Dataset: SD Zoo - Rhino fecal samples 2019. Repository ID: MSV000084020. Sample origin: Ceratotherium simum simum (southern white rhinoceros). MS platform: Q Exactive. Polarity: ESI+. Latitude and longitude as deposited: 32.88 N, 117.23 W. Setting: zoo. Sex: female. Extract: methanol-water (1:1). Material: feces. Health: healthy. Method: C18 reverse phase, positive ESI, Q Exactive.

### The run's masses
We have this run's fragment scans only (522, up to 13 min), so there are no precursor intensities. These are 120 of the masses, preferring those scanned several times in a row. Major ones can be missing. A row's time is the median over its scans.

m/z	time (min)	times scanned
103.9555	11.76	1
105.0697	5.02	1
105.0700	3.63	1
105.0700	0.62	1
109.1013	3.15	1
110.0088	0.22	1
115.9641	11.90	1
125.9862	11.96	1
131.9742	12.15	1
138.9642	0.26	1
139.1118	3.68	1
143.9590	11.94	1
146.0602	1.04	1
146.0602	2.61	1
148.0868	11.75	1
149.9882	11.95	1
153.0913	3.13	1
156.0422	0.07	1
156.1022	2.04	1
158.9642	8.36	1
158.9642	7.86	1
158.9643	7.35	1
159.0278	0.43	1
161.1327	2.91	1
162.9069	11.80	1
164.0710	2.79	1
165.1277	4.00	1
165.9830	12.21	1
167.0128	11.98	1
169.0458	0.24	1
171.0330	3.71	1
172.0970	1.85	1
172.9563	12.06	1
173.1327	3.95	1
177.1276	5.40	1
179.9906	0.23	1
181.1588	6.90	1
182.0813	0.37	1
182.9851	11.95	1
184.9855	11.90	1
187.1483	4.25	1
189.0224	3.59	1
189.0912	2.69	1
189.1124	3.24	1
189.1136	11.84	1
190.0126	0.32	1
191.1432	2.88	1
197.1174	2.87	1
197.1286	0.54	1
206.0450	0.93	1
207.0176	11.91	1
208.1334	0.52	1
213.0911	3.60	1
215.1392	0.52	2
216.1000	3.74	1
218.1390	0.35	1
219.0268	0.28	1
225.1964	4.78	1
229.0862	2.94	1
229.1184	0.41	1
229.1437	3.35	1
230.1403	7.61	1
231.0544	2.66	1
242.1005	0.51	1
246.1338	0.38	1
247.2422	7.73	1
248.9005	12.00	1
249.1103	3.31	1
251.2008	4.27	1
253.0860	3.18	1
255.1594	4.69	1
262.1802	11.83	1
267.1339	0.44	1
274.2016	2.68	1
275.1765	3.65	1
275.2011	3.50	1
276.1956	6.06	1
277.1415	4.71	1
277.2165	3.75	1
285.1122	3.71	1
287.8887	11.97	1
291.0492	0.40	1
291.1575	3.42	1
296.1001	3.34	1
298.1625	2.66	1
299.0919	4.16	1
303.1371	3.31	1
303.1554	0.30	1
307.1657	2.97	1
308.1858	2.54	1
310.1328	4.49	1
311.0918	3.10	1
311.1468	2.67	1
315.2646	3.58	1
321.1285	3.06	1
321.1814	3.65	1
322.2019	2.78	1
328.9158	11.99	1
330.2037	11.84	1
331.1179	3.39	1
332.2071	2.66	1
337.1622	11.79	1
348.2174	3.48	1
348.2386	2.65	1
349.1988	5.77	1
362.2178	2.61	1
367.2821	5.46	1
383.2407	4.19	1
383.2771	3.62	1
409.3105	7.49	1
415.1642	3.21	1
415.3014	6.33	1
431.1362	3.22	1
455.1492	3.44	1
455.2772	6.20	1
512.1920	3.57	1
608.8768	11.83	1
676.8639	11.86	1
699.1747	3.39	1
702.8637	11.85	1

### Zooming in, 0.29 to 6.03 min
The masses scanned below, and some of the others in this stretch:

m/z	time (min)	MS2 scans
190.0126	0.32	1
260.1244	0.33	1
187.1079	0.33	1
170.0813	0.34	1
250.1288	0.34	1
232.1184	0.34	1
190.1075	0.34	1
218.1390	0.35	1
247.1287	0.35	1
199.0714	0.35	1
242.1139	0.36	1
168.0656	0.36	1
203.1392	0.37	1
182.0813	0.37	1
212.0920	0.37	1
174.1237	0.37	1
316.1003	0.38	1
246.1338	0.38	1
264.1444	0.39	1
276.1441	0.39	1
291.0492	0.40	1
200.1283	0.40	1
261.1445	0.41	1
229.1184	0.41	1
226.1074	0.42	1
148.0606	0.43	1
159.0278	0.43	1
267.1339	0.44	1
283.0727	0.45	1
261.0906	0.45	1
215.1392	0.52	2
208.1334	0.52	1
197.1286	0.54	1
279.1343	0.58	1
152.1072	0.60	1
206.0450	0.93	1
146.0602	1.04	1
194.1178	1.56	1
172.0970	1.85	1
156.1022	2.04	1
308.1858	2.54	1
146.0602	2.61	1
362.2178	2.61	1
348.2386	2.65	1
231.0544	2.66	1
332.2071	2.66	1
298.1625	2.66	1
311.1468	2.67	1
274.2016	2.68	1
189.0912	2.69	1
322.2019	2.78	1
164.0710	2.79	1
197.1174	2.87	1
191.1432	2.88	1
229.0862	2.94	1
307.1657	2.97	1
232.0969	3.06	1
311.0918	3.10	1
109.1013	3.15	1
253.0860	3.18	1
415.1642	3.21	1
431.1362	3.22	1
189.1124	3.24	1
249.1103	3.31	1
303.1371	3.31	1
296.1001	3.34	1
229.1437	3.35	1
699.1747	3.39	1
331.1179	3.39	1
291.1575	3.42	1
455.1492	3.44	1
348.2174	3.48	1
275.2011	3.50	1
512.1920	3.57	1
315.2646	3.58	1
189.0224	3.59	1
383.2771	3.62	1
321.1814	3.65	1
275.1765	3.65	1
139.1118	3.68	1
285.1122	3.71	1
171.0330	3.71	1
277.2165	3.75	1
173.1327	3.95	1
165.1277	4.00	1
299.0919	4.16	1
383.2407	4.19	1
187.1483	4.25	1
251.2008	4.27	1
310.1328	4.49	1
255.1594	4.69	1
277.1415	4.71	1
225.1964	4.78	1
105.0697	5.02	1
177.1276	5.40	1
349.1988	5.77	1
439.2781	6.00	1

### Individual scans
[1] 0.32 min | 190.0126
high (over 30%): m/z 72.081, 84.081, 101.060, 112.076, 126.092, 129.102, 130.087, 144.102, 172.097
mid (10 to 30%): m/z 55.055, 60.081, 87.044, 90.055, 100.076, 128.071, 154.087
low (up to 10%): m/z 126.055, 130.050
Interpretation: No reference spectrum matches. No formula scored well.

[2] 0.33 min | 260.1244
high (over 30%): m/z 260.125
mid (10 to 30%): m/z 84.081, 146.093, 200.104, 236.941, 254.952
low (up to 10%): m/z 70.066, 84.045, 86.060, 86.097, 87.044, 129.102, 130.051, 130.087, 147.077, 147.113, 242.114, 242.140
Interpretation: Ion C10H18N3O5+, likely [M+H]+ of C10H17N3O5; structure open. Likely class: Carboxylic acids and derivatives.
Peak assignments:
m/z 260.125 C10H18N3O5+ precursor
m/z 242.114 C10H16N3O4+
m/z 200.104 C8H14N3O3+
m/z 147.113 C6H15N2O2+
m/z 147.077 C5H11N2O3+
m/z 146.093 C5H12N3O2+
m/z 130.087 C6H12NO2+
m/z 130.051 C5H8NO3+
m/z 129.102 C6H13N2O+
m/z 87.044 C4H7O2+
m/z 86.097 C5H12N+
m/z 86.060 C4H8NO+
m/z 84.081 C5H10N+
m/z 84.045 C4H6NO+
m/z 70.066 C4H8N+

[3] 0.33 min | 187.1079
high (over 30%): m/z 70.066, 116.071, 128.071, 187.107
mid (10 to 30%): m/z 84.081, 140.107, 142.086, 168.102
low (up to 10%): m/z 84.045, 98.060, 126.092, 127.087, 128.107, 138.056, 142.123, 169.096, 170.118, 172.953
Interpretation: Ion C8H15N2O3+, likely [M+H]+ of C8H14N2O3; structure open. Likely class: Carboxylic acids and derivatives.
Possible structures for C8H14N2O3 [M+H]+ (probability):
Alanyl-proline, CC(N)C(=O)N1CCCC1C(=O)O: 0.27
not listed: 0.73
Peak assignments:
m/z 187.107 C8H15N2O3+ precursor
m/z 142.086 C7H12NO2+
m/z 138.056 C7H8NO2+
m/z 128.107 C7H14NO+
m/z 128.071 C6H10NO2+
m/z 127.087 C6H11N2O+
m/z 126.092 C7H12NO+
m/z 116.071 C5H10NO2+
m/z 98.060 C5H8NO+
m/z 84.081 C5H10N+
m/z 84.045 C4H6NO+
m/z 70.066 C4H8N+

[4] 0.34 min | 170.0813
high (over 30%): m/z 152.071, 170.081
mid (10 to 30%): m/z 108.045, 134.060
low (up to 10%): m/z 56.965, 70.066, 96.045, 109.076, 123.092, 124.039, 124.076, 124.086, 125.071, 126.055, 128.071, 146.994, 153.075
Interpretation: Appears at about the same time as scan 3, and the two masses fit one molecule, C8H14N2O3, as [M+H]+ there and [M+H-NH3]+ here. Without that clue: Likely pyridoxine, Cc1ncc(CO)c(CO)c1O (C8H11NO3, [M+H]+). Likely class: Pyridines and derivatives.
Possible structures for C8H11NO3 [M+H]+ (probability):
pyridoxine, Cc1ncc(CO)c(CO)c1O: 0.80
not listed: 0.20
Peak assignments:
m/z 170.081 C8H12NO3+ precursor
m/z 152.071 C8H10NO2+
m/z 134.060 C8H8NO+
m/z 126.055 C6H8NO2+
m/z 108.045 C6H6NO+

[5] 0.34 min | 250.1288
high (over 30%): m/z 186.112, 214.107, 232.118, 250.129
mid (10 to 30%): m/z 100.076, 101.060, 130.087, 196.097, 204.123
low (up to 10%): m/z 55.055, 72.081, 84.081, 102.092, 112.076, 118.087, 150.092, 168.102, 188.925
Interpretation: Ion C10H20NO6+, likely [M+H]+ of C10H19NO6; structure open.
Possible structures for C10H19NO6 [M+H]+ (probability):
CC(C)C(NCC1(O)OCC(O)C1O)C(=O)O (in silico): 0.12
CC(C)C(NCC(=O)C(O)C(O)CO)C(=O)O: 0.08
not listed: 0.80
Peak assignments:
m/z 250.129 C10H20NO6+ precursor
m/z 232.118 C10H18NO5+
m/z 214.107 C10H16NO4+
m/z 204.123 C9H18NO4+
m/z 196.097 C10H14NO3+
m/z 186.112 C9H16NO3+
m/z 168.102 C9H14NO2+
m/z 150.092 C9H12NO+
m/z 130.087 C6H12NO2+
m/z 118.087 C5H12NO2+
m/z 112.076 C6H10NO+
m/z 102.092 C5H12NO+
m/z 101.060 C5H9O2+
m/z 100.076 C5H10NO+
m/z 84.081 C5H10N+
m/z 72.081 C4H10N+
m/z 55.055 C4H7+

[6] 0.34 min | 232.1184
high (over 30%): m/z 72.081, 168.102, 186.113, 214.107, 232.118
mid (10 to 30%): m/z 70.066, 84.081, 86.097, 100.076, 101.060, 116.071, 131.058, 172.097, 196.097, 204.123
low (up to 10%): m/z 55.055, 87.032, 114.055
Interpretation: Elutes with scan 5, and the two masses fit one molecule, C10H19NO6, as [M+H]+ there and [M+H-H2O]+ here. So this ion is probably C10H18NO5+.
Peak assignments:
m/z 232.118 C10H18NO5+ precursor
m/z 214.107 C10H16NO4+
m/z 204.123 C9H18NO4+
m/z 196.097 C10H14NO3+
m/z 186.113 C9H16NO3+
m/z 172.097 C8H14NO3+
m/z 168.102 C9H14NO2+
m/z 116.071 C5H10NO2+
m/z 114.055 C5H8NO2+
m/z 101.060 C5H9O2+
m/z 100.076 C5H10NO+
m/z 86.097 C5H12N+
m/z 84.081 C5H10N+
m/z 72.081 C4H10N+
m/z 70.066 C4H8N+
m/z 55.055 C4H7+

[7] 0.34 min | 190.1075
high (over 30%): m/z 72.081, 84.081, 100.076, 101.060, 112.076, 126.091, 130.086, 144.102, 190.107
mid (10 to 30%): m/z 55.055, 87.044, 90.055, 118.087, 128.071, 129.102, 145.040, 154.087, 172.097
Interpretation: Ion formula C8H16NO4+; adduct and structure open. Likely class: Carboxylic acids and derivatives.
Peak assignments:
m/z 190.107 C8H16NO4+ precursor
m/z 172.097 C8H14NO3+
m/z 154.087 C8H12NO2+
m/z 144.102 C7H14NO2+
m/z 130.086 C6H12NO2+
m/z 128.071 C6H10NO2+
m/z 126.091 C7H12NO+
m/z 118.087 C5H12NO2+
m/z 112.076 C6H10NO+
m/z 101.060 C5H9O2+
m/z 100.076 C5H10NO+
m/z 90.055 C3H8NO2+
m/z 87.044 C4H7O2+
m/z 84.081 C5H10N+
m/z 72.081 C4H10N+
m/z 55.055 C4H7+

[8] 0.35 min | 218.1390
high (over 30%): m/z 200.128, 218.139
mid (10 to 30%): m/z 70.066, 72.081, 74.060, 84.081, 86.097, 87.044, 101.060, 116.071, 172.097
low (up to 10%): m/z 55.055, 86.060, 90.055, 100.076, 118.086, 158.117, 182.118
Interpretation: Ion formula C10H20NO4+; adduct and structure open.
Peak assignments:
m/z 218.139 C10H20NO4+ precursor
m/z 200.128 C10H18NO3+
m/z 182.118 C10H16NO2+
m/z 172.097 C8H14NO3+
m/z 158.117 C8H16NO2+
m/z 118.086 C5H12NO2+
m/z 116.071 C5H10NO2+
m/z 101.060 C5H9O2+
m/z 100.076 C5H10NO+
m/z 90.055 C3H8NO2+
m/z 87.044 C4H7O2+
m/z 86.097 C5H12N+
m/z 86.060 C4H8NO+
m/z 84.081 C5H10N+
m/z 74.060 C3H8NO+
m/z 72.081 C4H10N+
m/z 70.066 C4H8N+
m/z 55.055 C4H7+

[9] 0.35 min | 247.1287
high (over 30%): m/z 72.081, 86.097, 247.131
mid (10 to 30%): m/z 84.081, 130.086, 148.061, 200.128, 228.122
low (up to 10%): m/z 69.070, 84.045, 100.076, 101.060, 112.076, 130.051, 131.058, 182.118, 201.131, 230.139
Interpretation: [M+H]+ of C10H18N2O5; a weak lead is aspartylleucine, CC(C)CC(NC(=O)C(N)CC(=O)O)C(=O)O or something close to it. Likely class: Carboxylic acids and derivatives.
Peak assignments:
m/z 247.131 C10H19N2O5+ precursor
m/z 148.061 C5H10NO4+
m/z 130.086 C6H12NO2+
m/z 130.051 C5H8NO3+
m/z 112.076 C6H10NO+
m/z 101.060 C5H9O2+
m/z 100.076 C5H10NO+
m/z 86.097 C5H12N+
m/z 84.081 C5H10N+
m/z 84.045 C4H6NO+
m/z 72.081 C4H10N+
m/z 69.070 C5H9+

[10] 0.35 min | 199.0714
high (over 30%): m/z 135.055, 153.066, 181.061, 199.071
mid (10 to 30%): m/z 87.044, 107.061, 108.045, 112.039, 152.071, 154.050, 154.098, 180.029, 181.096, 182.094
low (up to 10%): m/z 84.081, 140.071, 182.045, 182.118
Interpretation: Ion C8H11N2O4+, likely [M+H]+ of C8H10N2O4; structure open.
Peak assignments:
m/z 199.071 C8H11N2O4+ precursor
m/z 182.045 C8H8NO4+
m/z 181.061 C8H9N2O3+
m/z 154.050 C7H8NO3+
m/z 153.066 C7H9N2O2+
m/z 140.071 C7H10NO2+
m/z 135.055 C7H7N2O+
m/z 112.039 C5H6NO2+
m/z 108.045 C6H6NO+
m/z 107.061 C6H7N2+
m/z 87.044 C4H7O2+
m/z 84.081 C5H10N+

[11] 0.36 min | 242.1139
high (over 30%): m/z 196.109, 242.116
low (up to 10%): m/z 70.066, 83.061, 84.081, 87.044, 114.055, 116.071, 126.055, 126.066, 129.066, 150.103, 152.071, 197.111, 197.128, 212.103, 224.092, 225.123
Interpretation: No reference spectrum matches. No formula scored well. Losses from the precursor: CH2O2 to 196.109. Small ions: 83.061 C4H7N2+.

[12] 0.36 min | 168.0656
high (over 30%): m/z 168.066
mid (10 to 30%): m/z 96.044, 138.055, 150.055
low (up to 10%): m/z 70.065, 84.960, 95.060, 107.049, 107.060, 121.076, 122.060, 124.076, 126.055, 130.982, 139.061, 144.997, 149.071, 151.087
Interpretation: Ion formula C8H10NO3+; adduct and structure open.
Peak assignments:
m/z 168.066 C8H10NO3+ precursor
m/z 150.055 C8H8NO2+
m/z 138.055 C7H8NO2+
m/z 126.055 C6H8NO2+
m/z 124.076 C7H10NO+
m/z 122.060 C7H8NO+
m/z 107.049 C7H7O+
m/z 96.044 C5H6NO+
m/z 70.065 C4H8N+

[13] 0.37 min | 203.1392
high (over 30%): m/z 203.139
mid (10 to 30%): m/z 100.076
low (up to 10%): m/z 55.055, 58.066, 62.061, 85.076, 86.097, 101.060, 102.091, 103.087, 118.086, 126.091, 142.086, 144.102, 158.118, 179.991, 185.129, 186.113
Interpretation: Ion formula C9H19N2O3+; adduct and structure open.
Peak assignments:
m/z 203.139 C9H19N2O3+ precursor
m/z 186.113 C9H16NO3+
m/z 185.129 C9H17N2O2+
m/z 158.118 C8H16NO2+
m/z 144.102 C7H14NO2+
m/z 142.086 C7H12NO2+
m/z 126.091 C7H12NO+
m/z 118.086 C5H12NO2+
m/z 103.087 C4H11N2O+
m/z 102.091 C5H12NO+
m/z 101.060 C5H9O2+
m/z 100.076 C5H10NO+
m/z 86.097 C5H12N+
m/z 85.076 C4H9N2+
m/z 62.061 C2H8NO+
m/z 58.066 C3H8N+
m/z 55.055 C4H7+

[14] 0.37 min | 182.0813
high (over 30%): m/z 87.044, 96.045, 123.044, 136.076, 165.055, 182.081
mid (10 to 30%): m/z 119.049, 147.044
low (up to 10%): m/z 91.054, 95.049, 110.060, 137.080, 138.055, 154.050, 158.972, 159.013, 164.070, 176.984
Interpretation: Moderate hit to Tyrosine, NC(Cc1ccc(O)cc1)C(=O)O; C9H11NO3 as [M+H]+. The formula is firmer than the structure. Class: Carboxylic acids and derivatives.
Peak assignments:
m/z 182.081 C9H12NO3+ precursor
m/z 165.055 C9H9O3+
m/z 147.044 C9H7O2+
m/z 136.076 C8H10NO+
m/z 123.044 C7H7O2+
m/z 119.049 C8H7O+
m/z 95.049 C6H7O+
m/z 91.054 C7H7+

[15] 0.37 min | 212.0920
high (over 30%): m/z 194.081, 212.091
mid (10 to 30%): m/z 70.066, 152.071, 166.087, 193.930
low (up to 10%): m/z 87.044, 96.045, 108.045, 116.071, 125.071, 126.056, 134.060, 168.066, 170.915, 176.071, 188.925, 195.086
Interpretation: Ion C10H14NO4+, likely [M+H]+ of C10H13NO4; structure open.
Possible structures for C10H13NO4 [M+H]+ (probability):
4-[2-formyl-5-(hydroxymethyl)pyrrol-1-yl]butanoic acid, O=Cc1ccc(CO)n1CCCC(=O)O: 0.31
not listed: 0.69
Peak assignments:
m/z 212.091 C10H14NO4+ precursor
m/z 194.081 C10H12NO3+
m/z 176.071 C10H10NO2+
m/z 166.087 C9H12NO2+
m/z 152.071 C8H10NO2+
m/z 126.056 C6H8NO2+
m/z 116.071 C5H10NO2+
m/z 87.044 C4H7O2+

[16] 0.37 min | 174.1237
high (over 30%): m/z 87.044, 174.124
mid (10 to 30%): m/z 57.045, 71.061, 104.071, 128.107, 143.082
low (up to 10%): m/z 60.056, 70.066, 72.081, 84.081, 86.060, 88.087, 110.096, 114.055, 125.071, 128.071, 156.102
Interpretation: Ion C7H16N3O2+, likely [M+H]+ of C7H15N3O2; structure open. Likely class: Carboxylic acids and derivatives.
Possible structures for C7H15N3O2 [M+H]+ (probability):
CN=C(NC)NCCCC(=O)O (in silico): 0.21
not listed: 0.79
Peak assignments:
m/z 174.124 C7H16N3O2+ precursor
m/z 143.082 C6H11N2O2+
m/z 128.071 C6H10NO2+
m/z 125.071 C6H9N2O+
m/z 114.055 C5H8NO2+
m/z 104.071 C4H10NO2+
m/z 88.087 C3H10N3+
m/z 87.044 C4H7O2+
m/z 86.060 C4H8NO+
m/z 84.081 C5H10N+
m/z 72.081 C4H10N+
m/z 71.061 C3H7N2+
m/z 70.066 C4H8N+
m/z 57.045 C2H5N2+

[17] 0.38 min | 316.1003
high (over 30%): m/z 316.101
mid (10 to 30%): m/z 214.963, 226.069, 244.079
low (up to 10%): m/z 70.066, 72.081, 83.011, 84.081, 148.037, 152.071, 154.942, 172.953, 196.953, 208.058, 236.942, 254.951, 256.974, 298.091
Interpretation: Tentatively N-Acetylmuramic Acid, CC(=O)NC1C(O)OC(CO)C(O)C1OC(C)C(=O)O (C11H19NO8, [M+Na]+). Likely class: Organooxygen compounds.
Possible structures for C11H19NO8 [M+Na]+ (probability):
N-Acetylmuramic Acid, CC(=O)NC1C(O)OC(CO)C(O)C1OC(C)C(=O)O: 0.76
CC(=O)NC1C(O)OC(CO)C(O)C1OCCC(=O)O: 0.04
CC(=O)NC(C=O)C(OCCC(=O)O)C(O)C(O)CO: 0.03
not listed: 0.17
Peak assignments:
m/z 316.101 C11H19NNaO8+ precursor
m/z 298.091 C11H17NNaO7+
m/z 244.079 C8H15NNaO6+
m/z 226.069 C8H13NNaO5+
m/z 208.058 C8H11NNaO4+
m/z 152.071 C8H10NO2+
m/z 148.037 C6H7NNaO2+
m/z 84.081 C5H10N+
m/z 83.011 C2H4NaO2+
m/z 72.081 C4H10N+
m/z 70.066 C4H8N+

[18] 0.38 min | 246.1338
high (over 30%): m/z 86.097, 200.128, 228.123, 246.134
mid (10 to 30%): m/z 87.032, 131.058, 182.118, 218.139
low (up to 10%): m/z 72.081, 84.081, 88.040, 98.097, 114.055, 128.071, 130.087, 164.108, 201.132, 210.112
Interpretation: Ion formula C11H20NO5+; adduct and structure open. Likely class: Carboxylic acids and derivatives.
Peak assignments:
m/z 246.134 C11H20NO5+ precursor
m/z 228.123 C11H18NO4+
m/z 218.139 C10H20NO4+
m/z 210.112 C11H16NO3+
m/z 200.128 C10H18NO3+
m/z 182.118 C10H16NO2+
m/z 164.108 C10H14NO+
m/z 130.087 C6H12NO2+
m/z 128.071 C6H10NO2+
m/z 114.055 C5H8NO2+
m/z 98.097 C6H12N+
m/z 88.040 C3H6NO2+
m/z 86.097 C5H12N+
m/z 84.081 C5H10N+
m/z 72.081 C4H10N+

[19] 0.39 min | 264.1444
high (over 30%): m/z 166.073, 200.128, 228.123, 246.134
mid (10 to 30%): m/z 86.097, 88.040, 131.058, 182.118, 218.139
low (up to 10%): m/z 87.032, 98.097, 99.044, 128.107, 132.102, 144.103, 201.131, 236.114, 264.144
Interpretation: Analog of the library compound (CC(C)CC(NC(C=O)C(O)C(O)C(O)CO)C(=O)O); mass difference -30.0106, -CH2O. 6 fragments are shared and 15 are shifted. Formula C11H21NO6, [M+H]+. The scaffold is a hypothesis.
Peak assignments:
m/z 264.144 C11H22NO6+ precursor
m/z 246.134 C11H20NO5+
m/z 228.123 C11H18NO4+
m/z 218.139 C10H20NO4+
m/z 200.128 C10H18NO3+
m/z 182.118 C10H16NO2+
m/z 144.103 C7H14NO2+
m/z 132.102 C6H14NO2+
m/z 128.107 C7H14NO+
m/z 99.044 C5H7O2+
m/z 98.097 C6H12N+
m/z 88.040 C3H6NO2+
m/z 86.097 C5H12N+

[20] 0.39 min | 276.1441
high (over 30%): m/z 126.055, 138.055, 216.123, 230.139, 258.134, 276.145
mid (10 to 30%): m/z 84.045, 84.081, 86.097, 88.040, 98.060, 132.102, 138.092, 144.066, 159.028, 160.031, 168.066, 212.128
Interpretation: Ion formula C12H22NO6+; adduct and structure open. Likely class: Carboxylic acids and derivatives.
Possible structures for C12H23NO7 [M+H-H2O]+ (probability):
CC(C)CC(NC(C=O)C(O)C(O)C(O)CO)C(=O)O: 0.25
CC(C)CC(NCC(=O)C(O)C(O)C(O)CO)C(=O)O: 0.06
not listed: 0.69
Peak assignments:
m/z 276.145 C12H22NO6+ precursor
m/z 258.134 C12H20NO5+
m/z 230.139 C11H20NO4+
m/z 216.123 C10H18NO4+
m/z 212.128 C11H18NO3+
m/z 159.028 C6H7O5+
m/z 144.066 C6H10NO3+
m/z 138.092 C8H12NO+
m/z 138.055 C7H8NO2+
m/z 132.102 C6H14NO2+
m/z 126.055 C6H8NO2+
m/z 98.060 C5H8NO+
m/z 88.040 C3H6NO2+
m/z 86.097 C5H12N+
m/z 84.081 C5H10N+
m/z 84.045 C4H6NO+

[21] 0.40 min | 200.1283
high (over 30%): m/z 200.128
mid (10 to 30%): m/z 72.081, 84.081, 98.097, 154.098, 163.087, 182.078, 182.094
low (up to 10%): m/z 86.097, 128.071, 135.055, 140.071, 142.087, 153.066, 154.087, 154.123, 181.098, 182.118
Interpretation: Ion formula C10H18NO3+; adduct and structure open.
Peak assignments:
m/z 200.128 C10H18NO3+ precursor
m/z 182.118 C10H16NO2+
m/z 182.094 C10H14O3+•
m/z 154.123 C9H16NO+
m/z 154.087 C8H12NO2+
m/z 142.087 C7H12NO2+
m/z 140.071 C7H10NO2+
m/z 128.071 C6H10NO2+
m/z 98.097 C6H12N+
m/z 86.097 C5H12N+
m/z 84.081 C5H10N+
m/z 72.081 C4H10N+

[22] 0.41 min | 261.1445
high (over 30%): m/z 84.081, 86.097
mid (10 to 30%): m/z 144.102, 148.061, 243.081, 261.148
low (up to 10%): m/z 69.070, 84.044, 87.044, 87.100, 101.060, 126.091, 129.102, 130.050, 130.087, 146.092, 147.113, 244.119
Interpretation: C11H20N2O5, [M+H]+: Leu-Glu or an isomer (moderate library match). CC(C)CC(N)C(=O)NC(CCC(=O)O)C(=O)O. Class: Carboxylic acids and derivatives.
Peak assignments:
m/z 261.148 C11H21N2O5+ precursor
m/z 148.061 C5H10NO4+
m/z 147.113 C6H15N2O2+
m/z 130.087 C6H12NO2+
m/z 130.050 C5H8NO3+
m/z 129.102 C6H13N2O+
m/z 86.097 C5H12N+
m/z 84.081 C5H10N+
m/z 84.044 C4H6NO+
m/z 69.070 C5H9+

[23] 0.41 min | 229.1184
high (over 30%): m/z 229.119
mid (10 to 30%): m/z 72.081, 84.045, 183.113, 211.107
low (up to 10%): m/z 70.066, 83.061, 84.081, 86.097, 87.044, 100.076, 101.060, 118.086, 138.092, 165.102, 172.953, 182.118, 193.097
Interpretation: Comes out with scan 9, and together they fit one molecule, C10H18N2O5, as [M+H]+ there and [M+H-H2O]+ here. That would make the ion C10H17N2O4+.
Peak assignments:
m/z 229.119 C10H17N2O4+ precursor
m/z 211.107 C10H15N2O3+
m/z 193.097 C10H13N2O2+
m/z 183.113 C9H15N2O2+
m/z 165.102 C9H13N2O+
m/z 138.092 C8H12NO+
m/z 118.086 C5H12NO2+
m/z 101.060 C5H9O2+
m/z 100.076 C5H10NO+
m/z 87.044 C4H7O2+
m/z 86.097 C5H12N+
m/z 84.081 C5H10N+
m/z 84.045 C4H6NO+
m/z 83.061 C4H7N2+
m/z 72.081 C4H10N+
m/z 70.066 C4H8N+

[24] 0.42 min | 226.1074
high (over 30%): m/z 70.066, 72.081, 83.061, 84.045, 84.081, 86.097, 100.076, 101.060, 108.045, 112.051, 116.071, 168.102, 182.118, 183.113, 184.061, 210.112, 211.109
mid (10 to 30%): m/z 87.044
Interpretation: Ion formula C11H16NO4+; adduct and structure open.
Peak assignments:
m/z 184.061 C8H10NO4+
m/z 182.118 C10H16NO2+
m/z 168.102 C9H14NO2+
m/z 116.071 C5H10NO2+
m/z 108.045 C6H6NO+
m/z 101.060 C5H9O2+
m/z 100.076 C5H10NO+
m/z 87.044 C4H7O2+
m/z 86.097 C5H12N+
m/z 84.081 C5H10N+
m/z 84.045 C4H6NO+
m/z 72.081 C4H10N+
m/z 70.066 C4H8N+

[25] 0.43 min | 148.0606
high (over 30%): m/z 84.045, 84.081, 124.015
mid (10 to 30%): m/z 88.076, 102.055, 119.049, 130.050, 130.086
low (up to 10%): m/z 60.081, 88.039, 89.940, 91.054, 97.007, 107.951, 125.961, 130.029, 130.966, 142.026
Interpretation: glutamic acid, NC(CCC(=O)O)C(=O)O; C5H9NO4, [M+H]+. No standard was run. Likely class: Carboxylic acids and derivatives.
Possible structures for C5H9NO4 [M+H]+ (probability):
glutamic acid, NC(CCC(=O)O)C(=O)O: 0.91
not listed: 0.09
Peak assignments:
m/z 130.050 C5H8NO3+
m/z 102.055 C4H8NO2+
m/z 88.039 C3H6NO2+
m/z 84.045 C4H6NO+
m/z 60.081 C3H10N+

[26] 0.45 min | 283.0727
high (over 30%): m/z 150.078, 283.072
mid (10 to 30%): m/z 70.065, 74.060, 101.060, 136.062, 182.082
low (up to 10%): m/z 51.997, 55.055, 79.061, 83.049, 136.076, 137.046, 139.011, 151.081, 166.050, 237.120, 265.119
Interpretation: Ion C10H16N2NaO4S+, likely [M+Na]+ of C10H16N2O4S; structure open. Another ion of the same compound would help confirm this.
Peak assignments:
m/z 283.072 C10H16N2NaO4S+ precursor
m/z 182.082 C9H12NO3+
m/z 166.050 C8H8NO3+
m/z 139.011 C3H4N2NaO3+
m/z 136.076 C8H10NO+
m/z 101.060 C5H9O2+
m/z 83.049 C5H7O+
m/z 74.060 C3H8NO+
m/z 70.065 C4H8N+
m/z 55.055 C4H7+

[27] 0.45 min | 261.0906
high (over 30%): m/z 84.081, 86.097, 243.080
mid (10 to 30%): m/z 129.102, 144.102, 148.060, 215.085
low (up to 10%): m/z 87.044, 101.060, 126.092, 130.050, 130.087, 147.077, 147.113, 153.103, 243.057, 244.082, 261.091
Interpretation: Comes out with scan 26, and together they fit one molecule, C10H16N2O4S, as [M+Na]+ there and [M+H]+ here. The ion is then C10H17N2O4S+.
Possible structures for C10H16N2O4S [M+H]+ (probability):
Biotin sulfoxide, O=C(O)CCCCC1C2NC(=O)NC2C[S+]1[O-]: 0.50
O=C(O)CCCCC1SC(O)C2NC(=O)NC12: 0.04
O=C(O)CCCCC1SCC2(O)NC(=O)NC12: 0.03
O=C(O)CSCC(=O)NC1CCCCNC1=O: 0.03
not listed: 0.40
Peak assignments:
m/z 261.091 C10H17N2O4S+ precursor
m/z 243.080 C10H15N2O3S+
m/z 215.085 C9H15N2O2S+
m/z 153.103 C8H13N2O+
m/z 148.060 C5H10NO4+
m/z 147.113 C6H15N2O2+
m/z 147.077 C5H11N2O3+
m/z 144.102 C7H14NO2+
m/z 130.087 C6H12NO2+
m/z 130.050 C5H8NO3+
m/z 129.102 C6H13N2O+
m/z 126.092 C7H12NO+
m/z 101.060 C5H9O2+
m/z 87.044 C4H7O2+
m/z 86.097 C5H12N+
m/z 84.081 C5H10N+

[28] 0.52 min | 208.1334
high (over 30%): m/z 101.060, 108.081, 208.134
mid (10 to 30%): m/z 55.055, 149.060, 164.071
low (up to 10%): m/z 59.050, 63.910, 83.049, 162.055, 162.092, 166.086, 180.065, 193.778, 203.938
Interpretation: Ion formula C12H18NO2+; adduct and structure open.
Peak assignments:
m/z 208.134 C12H18NO2+ precursor
m/z 166.086 C9H12NO2+
m/z 164.071 C9H10NO2+
m/z 162.092 C10H12NO+
m/z 149.060 C9H9O2+
m/z 108.081 C7H10N+
m/z 101.060 C5H9O2+
m/z 83.049 C5H7O+
m/z 59.050 C3H7O+
m/z 55.055 C4H7+

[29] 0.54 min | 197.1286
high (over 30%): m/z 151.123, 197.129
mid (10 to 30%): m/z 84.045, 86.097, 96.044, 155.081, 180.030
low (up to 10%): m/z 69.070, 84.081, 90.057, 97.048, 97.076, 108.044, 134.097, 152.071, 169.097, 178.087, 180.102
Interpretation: Ion formula C10H17N2O2+; adduct and structure open.
Peak assignments:
m/z 197.129 C10H17N2O2+ precursor
m/z 180.102 C10H14NO2+
m/z 169.097 C8H13N2O2+
m/z 155.081 C7H11N2O2+
m/z 152.071 C8H10NO2+
m/z 151.123 C9H15N2+
m/z 134.097 C9H12N+
m/z 108.044 C6H6NO+
m/z 97.076 C5H9N2+
m/z 96.044 C5H6NO+
m/z 86.097 C5H12N+
m/z 84.081 C5H10N+
m/z 84.045 C4H6NO+
m/z 69.070 C5H9+

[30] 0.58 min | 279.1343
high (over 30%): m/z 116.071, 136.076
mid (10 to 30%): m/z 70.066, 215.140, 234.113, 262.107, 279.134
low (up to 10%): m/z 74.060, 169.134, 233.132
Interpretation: Tentative: tyrosyl-proline (C14H18N2O4, [M+H]+), C1CC(C(=O)O)N(C(=O)C(N)Cc2ccc(O)cc2)C1, or a close isomer. Compound class: Carboxylic acids and derivatives.
Peak assignments:
m/z 279.134 C14H19N2O4+ precursor
m/z 262.107 C14H16NO4+
m/z 234.113 C13H16NO3+
m/z 136.076 C8H10NO+
m/z 116.071 C5H10NO2+
m/z 70.066 C4H8N+

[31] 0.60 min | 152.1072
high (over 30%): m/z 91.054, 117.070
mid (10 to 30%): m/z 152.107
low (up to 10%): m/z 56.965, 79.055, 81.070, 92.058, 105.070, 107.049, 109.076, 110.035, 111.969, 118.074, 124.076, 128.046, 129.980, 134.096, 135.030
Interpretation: Ion formula C9H14NO+; adduct and structure open. Likely class: Benzene and substituted derivatives.
Peak assignments:
m/z 152.107 C9H14NO+ precursor
m/z 124.076 C7H10NO+
m/z 117.070 C9H9+
m/z 105.070 C8H9+
m/z 91.054 C7H7+

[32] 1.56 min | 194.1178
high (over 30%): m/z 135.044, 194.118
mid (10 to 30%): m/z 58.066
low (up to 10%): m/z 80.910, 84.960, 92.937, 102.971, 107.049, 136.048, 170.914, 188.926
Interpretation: Ion formula C11H16NO2+; adduct and structure open.
Possible structures for C11H16NO2 [M]+ (probability):
(4-carboxyphenyl)methyl-trimethylazanium, C[N+](C)(C)Cc1ccc(C(=O)O)cc1: 0.32
(3-carboxyphenyl)methyl-trimethylazanium, C[N+](C)(C)Cc1cccc(C(=O)O)c1: 0.05
not listed: 0.63
Peak assignments:
m/z 194.118 C11H16NO2+ precursor
m/z 135.044 C8H7O2+
m/z 107.049 C7H7O+
m/z 58.066 C3H8N+

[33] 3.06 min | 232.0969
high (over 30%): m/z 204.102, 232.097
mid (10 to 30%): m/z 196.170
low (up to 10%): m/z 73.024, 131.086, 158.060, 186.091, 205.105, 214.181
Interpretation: Ion C13H14NO3+, likely [M+H]+ of C13H13NO3; structure open. Likely class: Quinolines and derivatives.
Peak assignments:
m/z 232.097 C13H14NO3+ precursor
m/z 204.102 C12H14NO2+
m/z 186.091 C12H12NO+
m/z 158.060 C10H8NO+
m/z 131.086 C10H11+

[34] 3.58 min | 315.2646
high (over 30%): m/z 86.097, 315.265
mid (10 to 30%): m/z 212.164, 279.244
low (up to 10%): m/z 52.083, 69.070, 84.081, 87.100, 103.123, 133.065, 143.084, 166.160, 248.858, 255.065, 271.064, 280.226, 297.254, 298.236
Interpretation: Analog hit: 3-hydroxylauroyl cadaverine | CCCCCCCCCC(O)CC(=O)NCCCCCN | [M+H]+ | delta +13.9793 | +O -H2. 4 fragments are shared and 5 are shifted. Likely C17H34N2O3, observed as [M+H]+. The link is tentative.
Peak assignments:
m/z 315.265 C17H35N2O3+ precursor
m/z 297.254 C17H33N2O2+
m/z 212.164 C12H22NO2+
m/z 103.123 C5H15N2+
m/z 86.097 C5H12N+
m/z 84.081 C5H10N+
m/z 69.070 C5H9+

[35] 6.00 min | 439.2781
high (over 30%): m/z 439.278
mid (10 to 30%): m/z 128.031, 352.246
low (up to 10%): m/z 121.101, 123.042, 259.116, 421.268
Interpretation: Ion C21H40N2NaO6+, likely [M+Na]+ of C21H40N2O6; structure open. Likely class: Carboxylic acids and derivatives.
Possible structures for C21H40N2O6 [M+Na]+ (probability):
CCCCCCCCCCCCCC(O)CC(=O)NCC(=O)NC(CO)C(=O)O (in silico): 0.07
CC(C)CCCCCCCCCCC(O)CC(=O)NCC(=O)NC(CO)C(=O)O (in silico): 0.05
not listed: 0.88
Peak assignments:
m/z 439.278 C21H40N2NaO6+ precursor
m/z 421.268 C21H38N2NaO5+
m/z 352.246 C18H35NNaO4+
m/z 259.116 C10H20NaO6+
m/z 128.031 C3H7NNaO3+
m/z 123.042 C5H8NaO2+
m/z 121.101 C9H13+

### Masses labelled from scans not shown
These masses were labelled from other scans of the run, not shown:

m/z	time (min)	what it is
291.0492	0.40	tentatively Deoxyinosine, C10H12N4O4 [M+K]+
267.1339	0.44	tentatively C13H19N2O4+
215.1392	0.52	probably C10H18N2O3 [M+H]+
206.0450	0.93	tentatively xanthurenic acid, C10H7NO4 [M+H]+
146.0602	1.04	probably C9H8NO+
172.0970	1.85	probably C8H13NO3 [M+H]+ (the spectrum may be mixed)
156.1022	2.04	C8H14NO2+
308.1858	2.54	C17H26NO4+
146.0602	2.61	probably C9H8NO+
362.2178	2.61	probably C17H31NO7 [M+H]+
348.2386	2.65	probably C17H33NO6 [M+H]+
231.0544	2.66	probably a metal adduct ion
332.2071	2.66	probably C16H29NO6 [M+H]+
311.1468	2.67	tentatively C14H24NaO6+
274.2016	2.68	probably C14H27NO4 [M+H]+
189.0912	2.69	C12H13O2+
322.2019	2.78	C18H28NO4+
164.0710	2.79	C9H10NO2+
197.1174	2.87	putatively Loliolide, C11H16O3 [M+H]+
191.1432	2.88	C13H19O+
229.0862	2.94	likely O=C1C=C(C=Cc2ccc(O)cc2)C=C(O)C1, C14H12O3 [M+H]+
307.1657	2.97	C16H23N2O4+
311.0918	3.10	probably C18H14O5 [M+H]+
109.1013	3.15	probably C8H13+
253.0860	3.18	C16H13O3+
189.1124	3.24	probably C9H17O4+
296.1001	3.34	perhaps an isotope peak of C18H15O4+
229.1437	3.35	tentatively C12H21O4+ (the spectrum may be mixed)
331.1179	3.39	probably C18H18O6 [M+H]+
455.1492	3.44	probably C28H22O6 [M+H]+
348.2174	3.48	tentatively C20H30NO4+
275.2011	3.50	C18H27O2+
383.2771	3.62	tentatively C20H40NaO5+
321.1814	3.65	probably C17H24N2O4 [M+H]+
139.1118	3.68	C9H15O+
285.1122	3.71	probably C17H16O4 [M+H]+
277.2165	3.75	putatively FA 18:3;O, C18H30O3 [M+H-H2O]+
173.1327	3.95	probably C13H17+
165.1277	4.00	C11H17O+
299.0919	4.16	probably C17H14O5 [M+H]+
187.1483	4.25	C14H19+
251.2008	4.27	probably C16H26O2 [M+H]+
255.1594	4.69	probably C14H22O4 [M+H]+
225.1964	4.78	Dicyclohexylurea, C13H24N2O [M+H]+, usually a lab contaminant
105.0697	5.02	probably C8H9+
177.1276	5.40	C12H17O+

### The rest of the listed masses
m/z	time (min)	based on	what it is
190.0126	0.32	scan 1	unlabelled
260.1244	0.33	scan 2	probably C10H17N3O5 [M+H]+
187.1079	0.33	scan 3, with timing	probably [M+NH4]+ of the molecule that gives 170.0813 (likely pyridoxine)
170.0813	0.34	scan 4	likely pyridoxine, C8H11NO3 [M+H]+
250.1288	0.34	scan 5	probably C10H19NO6 [M+H]+
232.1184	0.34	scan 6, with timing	probably [M+H-H2O]+ of the molecule that gives 250.1288 (C10H19NO6)
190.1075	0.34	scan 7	C8H16NO4+
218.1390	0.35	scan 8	C10H20NO4+
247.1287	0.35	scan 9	tentatively aspartylleucine or an isomer, C10H18N2O5 [M+H]+
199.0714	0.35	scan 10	probably C8H10N2O4 [M+H]+
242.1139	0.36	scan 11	unlabelled
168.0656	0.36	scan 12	C8H10NO3+
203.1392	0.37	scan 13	C9H19N2O3+
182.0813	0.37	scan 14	tentatively Tyrosine or an isomer, C9H11NO3 [M+H]+
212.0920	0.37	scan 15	probably C10H13NO4 [M+H]+
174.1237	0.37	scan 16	probably C7H15N3O2 [M+H]+
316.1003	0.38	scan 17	tentatively N-Acetylmuramic Acid, C11H19NO8 [M+Na]+
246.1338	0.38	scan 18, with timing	probably [M+H-H2O]+ of the molecule that gives 264.1444 (C11H21NO6)
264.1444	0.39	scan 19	probably C11H21NO6 [M+H]+
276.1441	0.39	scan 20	C12H22NO6+
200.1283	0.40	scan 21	C10H18NO3+
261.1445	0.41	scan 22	tentatively Leu-Glu or an isomer, C11H20N2O5 [M+H]+
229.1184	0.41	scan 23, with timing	probably [M+H-H2O]+ of the molecule that gives 247.1287 (tentatively aspartylleucine or an isomer)
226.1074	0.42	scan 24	C11H16NO4+
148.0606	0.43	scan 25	glutamic acid, C5H9NO4 [M+H]+
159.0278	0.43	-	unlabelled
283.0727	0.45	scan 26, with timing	probably [M+Na]+ of the molecule that gives 261.0906 (C10H16N2O4S)
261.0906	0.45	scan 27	probably C10H16N2O4S [M+H]+
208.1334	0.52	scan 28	C12H18NO2+
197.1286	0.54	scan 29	C10H17N2O2+
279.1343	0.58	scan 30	tentatively tyrosyl-proline or an isomer, C14H18N2O4 [M+H]+
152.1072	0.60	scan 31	C9H14NO+
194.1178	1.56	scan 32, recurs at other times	C11H16NO2+ (perhaps background, or a peak's tail)
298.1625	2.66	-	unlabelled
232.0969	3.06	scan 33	probably C13H13NO3 [M+H]+
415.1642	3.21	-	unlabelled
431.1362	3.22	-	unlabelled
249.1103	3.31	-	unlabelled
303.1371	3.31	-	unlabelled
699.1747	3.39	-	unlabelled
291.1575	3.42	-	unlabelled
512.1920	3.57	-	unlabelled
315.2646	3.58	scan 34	probably C17H34N2O3 [M+H]+
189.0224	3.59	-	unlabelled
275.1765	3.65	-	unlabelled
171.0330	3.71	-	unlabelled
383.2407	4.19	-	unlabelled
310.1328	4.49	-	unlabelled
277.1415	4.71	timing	probably [M+Na]+ of the molecule that gives 255.1594 (C14H22O4)
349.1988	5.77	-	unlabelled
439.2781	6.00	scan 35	probably C21H40N2O6 [M+Na]+

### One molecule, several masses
- At 0.34 min, 2 masses probably come from one molecule, likely pyridoxine (C8H11NO3): 170.0813 [M+H]+ and 187.1079 [M+NH4]+.
- At 0.34 min, 2 masses probably come from one molecule, C10H19NO6: 250.1288 [M+H]+ and 232.1184 [M+H-H2O]+.
- At 0.35 min, 2 masses probably come from one molecule, tentatively aspartylleucine or an isomer (C10H18N2O5): 247.1287 [M+H]+ and 229.1184 [M+H-H2O]+.
- At 0.39 min, 2 masses probably come from one molecule, C11H21NO6: 264.1444 [M+H]+ and 246.1338 [M+H-H2O]+.
- At 0.45 min, 2 masses probably come from one molecule, C10H16N2O4S: 261.0906 [M+H]+ and 283.0727 [M+Na]+.
- At 4.69 min, 2 masses probably come from one molecule, C14H22O4: 255.1594 [M+H]+ and 277.1415 [M+Na]+.